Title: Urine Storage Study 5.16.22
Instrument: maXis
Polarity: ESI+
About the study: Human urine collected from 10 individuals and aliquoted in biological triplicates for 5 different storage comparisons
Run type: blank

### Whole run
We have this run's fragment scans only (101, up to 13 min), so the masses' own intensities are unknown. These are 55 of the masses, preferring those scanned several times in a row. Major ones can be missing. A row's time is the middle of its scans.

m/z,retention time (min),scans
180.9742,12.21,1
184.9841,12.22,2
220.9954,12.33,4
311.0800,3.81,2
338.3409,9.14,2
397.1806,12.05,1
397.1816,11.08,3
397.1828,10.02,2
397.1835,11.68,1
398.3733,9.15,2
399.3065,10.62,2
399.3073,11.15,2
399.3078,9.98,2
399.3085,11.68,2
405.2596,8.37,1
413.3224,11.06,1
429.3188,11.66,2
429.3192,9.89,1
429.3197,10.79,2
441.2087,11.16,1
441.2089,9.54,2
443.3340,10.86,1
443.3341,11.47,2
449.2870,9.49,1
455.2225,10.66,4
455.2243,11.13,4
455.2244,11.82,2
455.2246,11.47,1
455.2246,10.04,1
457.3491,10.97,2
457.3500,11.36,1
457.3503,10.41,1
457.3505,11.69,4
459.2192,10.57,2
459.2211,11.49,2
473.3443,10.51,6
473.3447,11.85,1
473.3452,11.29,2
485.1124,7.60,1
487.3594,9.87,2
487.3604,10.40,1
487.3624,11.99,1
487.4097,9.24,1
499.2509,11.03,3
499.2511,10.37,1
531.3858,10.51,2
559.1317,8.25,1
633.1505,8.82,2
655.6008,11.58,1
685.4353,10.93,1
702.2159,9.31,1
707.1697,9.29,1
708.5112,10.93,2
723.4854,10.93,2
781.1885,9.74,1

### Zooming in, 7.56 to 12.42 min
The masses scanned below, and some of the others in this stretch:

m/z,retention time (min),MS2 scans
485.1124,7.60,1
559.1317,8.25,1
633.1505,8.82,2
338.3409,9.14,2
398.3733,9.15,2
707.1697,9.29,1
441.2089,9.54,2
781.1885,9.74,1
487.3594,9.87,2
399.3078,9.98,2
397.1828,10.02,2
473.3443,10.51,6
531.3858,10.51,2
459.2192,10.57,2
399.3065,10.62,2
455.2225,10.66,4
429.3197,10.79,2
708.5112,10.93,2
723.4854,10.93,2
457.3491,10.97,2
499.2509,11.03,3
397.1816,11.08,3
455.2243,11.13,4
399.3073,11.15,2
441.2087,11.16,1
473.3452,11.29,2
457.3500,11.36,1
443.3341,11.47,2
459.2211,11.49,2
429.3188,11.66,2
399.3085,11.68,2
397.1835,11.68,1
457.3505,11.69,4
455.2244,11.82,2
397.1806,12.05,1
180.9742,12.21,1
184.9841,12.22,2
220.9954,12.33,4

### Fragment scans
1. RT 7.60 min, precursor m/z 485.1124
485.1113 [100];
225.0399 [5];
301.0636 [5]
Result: Tentative composition C23H21F3N2NaO3S+. Another ion of the same compound would help confirm this. (p = 0.90)

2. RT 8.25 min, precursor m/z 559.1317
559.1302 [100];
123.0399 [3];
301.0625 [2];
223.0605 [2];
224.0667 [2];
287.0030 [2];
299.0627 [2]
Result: Tentative composition C25H27N4O7S2+. This scan alone may not settle the call. (p = 0.81).
Fragment ions: 224.0667 C9H10N3O4+; 559.1302 C25H27N4O7S2+ precursor

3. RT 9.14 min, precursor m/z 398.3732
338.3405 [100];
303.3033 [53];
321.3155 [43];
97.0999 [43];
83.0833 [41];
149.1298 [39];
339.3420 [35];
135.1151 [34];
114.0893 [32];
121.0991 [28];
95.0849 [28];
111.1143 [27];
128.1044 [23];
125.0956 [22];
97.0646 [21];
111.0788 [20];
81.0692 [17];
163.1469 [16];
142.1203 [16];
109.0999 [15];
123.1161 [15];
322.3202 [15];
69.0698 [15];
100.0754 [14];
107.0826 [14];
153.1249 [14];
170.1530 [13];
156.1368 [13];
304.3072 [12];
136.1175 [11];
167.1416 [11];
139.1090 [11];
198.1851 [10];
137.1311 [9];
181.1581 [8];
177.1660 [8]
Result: By mass alone: 97.0999 C7H13+, 69.0698 C5H9+.

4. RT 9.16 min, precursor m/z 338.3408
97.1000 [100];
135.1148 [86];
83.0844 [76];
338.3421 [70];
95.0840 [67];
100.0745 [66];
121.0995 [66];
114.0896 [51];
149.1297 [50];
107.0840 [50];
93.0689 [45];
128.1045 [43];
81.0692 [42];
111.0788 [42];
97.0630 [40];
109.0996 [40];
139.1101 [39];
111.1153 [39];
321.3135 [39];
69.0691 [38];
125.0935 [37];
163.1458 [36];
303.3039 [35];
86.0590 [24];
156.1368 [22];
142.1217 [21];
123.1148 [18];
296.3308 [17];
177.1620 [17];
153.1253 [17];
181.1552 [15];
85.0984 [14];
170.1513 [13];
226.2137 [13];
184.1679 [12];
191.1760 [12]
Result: C22H44NO+; most likely C22H43NO as [M+H]+. No structure assigned. (p = 0.96).
Fragment ions: 69.0691 C5H9+; 81.0692 C6H9+; 83.0844 C6H11+; 86.0590 C4H8NO+; 93.0689 C7H9+; 95.0840 C7H11+; 97.0630 C6H9O+; 97.1000 C7H13+; 100.0745 C5H10NO+; 107.0840 C8H11+; 109.0996 C8H13+; 111.0788 C7H11O+; 111.1153 C8H15+; 114.0896 C6H12NO+; 121.0995 C9H13+; 139.1101 C9H15O+; 142.1217 C8H16NO+; 156.1368 C9H18NO+; 177.1620 C13H21+; 184.1679 C11H22NO+; 296.3308 C20H42N+; 303.3039 C22H39+; 321.3135 C22H41O+; 338.3421 C22H44NO+ precursor

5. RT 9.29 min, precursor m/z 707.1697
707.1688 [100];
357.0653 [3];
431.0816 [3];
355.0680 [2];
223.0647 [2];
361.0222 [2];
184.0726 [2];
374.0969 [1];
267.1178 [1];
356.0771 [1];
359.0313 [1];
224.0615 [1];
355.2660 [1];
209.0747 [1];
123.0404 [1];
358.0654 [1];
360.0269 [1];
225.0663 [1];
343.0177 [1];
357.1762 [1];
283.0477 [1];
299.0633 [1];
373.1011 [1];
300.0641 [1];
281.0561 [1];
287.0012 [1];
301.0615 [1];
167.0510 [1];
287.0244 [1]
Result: Reads as siloxane background ion. This scan alone may not settle the call. (p = 0.93)

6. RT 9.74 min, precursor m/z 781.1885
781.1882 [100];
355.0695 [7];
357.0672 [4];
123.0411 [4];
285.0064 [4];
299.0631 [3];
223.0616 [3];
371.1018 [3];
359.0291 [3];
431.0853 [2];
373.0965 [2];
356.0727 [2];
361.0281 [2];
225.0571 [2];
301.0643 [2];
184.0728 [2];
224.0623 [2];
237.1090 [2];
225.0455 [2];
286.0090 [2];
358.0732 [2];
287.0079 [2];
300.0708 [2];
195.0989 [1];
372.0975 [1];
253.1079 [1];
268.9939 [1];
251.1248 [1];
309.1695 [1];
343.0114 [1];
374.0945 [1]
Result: Tentative composition C33H42KO19+. This scan alone may not settle the call. (p = 0.74).
Fragment ions: 251.1248 C14H19O4+; 253.1079 C13H17O5+; 285.0064 C7H9O12+; 309.1695 C17H25O5+; 343.0114 C9H11O14+; 371.1018 C22H20KO3+; 781.1882 C33H42KO19+ precursor

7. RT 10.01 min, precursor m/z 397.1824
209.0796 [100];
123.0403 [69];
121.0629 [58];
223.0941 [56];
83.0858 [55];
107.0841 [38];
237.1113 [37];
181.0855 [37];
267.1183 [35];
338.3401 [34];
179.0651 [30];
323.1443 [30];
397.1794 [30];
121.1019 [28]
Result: C18H30NaO8+; most likely C18H30O8 as [M+Na]+. No structure assigned. This scan alone may not settle the call. (p = 0.91).
Fragment ions: 83.0858 C6H11+; 121.0629 C6H10NaO+; 121.1019 C9H13+; 237.1113 C13H17O4+; 267.1183 C12H20NaO5+; 323.1443 C15H24NaO6+; 397.1794 C18H30NaO8+ precursor

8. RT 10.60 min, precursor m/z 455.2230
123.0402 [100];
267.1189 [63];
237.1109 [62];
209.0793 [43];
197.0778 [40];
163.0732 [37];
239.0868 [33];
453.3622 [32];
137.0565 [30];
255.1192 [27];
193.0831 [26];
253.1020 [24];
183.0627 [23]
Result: Candidate ion formulas, none certain: C21H36NaO9+, score 0.17.

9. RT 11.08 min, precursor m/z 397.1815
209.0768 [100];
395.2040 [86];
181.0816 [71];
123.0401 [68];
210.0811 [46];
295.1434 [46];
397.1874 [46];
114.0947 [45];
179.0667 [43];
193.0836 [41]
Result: Tentative composition C18H30NaO8+. This scan alone may not settle the call. (p = 0.64).
Fragment ions: 179.0667 C8H12NaO3+; 209.0768 C9H14NaO4+

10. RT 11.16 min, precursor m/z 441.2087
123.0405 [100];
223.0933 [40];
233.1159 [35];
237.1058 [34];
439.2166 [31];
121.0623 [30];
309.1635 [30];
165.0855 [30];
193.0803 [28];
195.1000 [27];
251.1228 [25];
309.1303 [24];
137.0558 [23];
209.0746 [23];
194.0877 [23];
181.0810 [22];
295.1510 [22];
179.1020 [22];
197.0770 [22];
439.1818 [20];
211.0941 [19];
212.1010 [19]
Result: Precursor loses C5H8O4 to 309.1635, C6H10O4 to 295.1510.

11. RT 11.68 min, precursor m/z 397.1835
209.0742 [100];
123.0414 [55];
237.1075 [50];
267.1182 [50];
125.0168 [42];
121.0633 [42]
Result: C18H30NaO8+; most likely C18H30O8 as [M+Na]+. No structure assigned. (p = 0.92).
Fragment ions: 237.1075 C11H18NaO4+; 267.1182 C12H20NaO5+

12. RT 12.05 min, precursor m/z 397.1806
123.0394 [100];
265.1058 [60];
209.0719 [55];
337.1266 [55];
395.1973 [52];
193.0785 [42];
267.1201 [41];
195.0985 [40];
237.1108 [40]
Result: Tentative composition C18H30NaO8+. This scan alone may not settle the call.

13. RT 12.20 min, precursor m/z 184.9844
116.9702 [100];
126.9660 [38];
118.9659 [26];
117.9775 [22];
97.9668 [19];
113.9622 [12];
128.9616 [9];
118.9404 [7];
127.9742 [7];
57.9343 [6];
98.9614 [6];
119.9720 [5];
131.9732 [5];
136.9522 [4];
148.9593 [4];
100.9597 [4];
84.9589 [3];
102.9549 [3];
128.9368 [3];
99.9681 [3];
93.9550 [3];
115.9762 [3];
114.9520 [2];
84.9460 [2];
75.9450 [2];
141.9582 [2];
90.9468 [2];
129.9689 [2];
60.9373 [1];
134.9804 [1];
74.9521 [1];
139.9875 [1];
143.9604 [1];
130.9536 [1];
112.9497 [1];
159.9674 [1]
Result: Reads as inorganic or metal-containing ion. (p = 0.80)

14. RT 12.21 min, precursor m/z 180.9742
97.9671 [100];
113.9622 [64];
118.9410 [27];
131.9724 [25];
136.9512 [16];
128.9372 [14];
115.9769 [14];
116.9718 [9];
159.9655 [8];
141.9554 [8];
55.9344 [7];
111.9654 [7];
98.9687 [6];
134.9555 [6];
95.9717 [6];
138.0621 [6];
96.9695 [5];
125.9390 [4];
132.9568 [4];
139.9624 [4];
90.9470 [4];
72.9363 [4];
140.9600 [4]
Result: Reads as inorganic or metal-containing ion. (p = 0.80)

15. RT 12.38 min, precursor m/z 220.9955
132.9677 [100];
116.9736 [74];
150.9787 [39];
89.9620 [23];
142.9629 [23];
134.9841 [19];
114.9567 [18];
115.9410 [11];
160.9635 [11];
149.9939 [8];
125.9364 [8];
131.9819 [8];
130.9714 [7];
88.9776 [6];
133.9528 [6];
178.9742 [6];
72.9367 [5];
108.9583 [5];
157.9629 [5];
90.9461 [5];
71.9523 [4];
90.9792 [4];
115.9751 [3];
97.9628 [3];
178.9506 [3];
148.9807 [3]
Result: Reads as inorganic or metal-containing ion. (p = 0.80)

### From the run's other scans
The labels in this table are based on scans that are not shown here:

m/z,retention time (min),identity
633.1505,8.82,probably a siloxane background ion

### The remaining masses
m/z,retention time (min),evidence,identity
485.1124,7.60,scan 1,tentatively C23H21F3N2NaO3S+
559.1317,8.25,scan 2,tentatively C25H27N4O7S2+
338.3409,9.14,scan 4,probably C22H43NO [M+H]+
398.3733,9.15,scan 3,unlabelled
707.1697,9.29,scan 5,probably a siloxane background ion
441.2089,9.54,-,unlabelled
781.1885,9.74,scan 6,tentatively C33H42KO19+
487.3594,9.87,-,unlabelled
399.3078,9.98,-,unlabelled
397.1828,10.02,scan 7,probably C18H30O8 [M+Na]+
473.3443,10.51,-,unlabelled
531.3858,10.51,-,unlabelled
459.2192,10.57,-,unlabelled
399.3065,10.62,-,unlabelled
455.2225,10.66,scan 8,unlabelled
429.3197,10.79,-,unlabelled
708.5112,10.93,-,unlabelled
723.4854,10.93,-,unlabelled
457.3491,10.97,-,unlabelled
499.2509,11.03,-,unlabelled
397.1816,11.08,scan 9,tentatively C18H30NaO8+
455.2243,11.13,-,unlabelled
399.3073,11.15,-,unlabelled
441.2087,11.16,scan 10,unlabelled
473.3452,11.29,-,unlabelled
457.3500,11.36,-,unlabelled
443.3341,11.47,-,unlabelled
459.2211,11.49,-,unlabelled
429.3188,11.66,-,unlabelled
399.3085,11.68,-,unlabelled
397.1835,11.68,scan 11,probably C18H30O8 [M+Na]+
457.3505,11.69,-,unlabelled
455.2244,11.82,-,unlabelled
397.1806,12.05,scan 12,tentatively C18H30NaO8+
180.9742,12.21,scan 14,probably an inorganic or metal-containing ion
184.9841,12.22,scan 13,probably an inorganic or metal-containing ion
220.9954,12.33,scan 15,probably an inorganic or metal-containing ion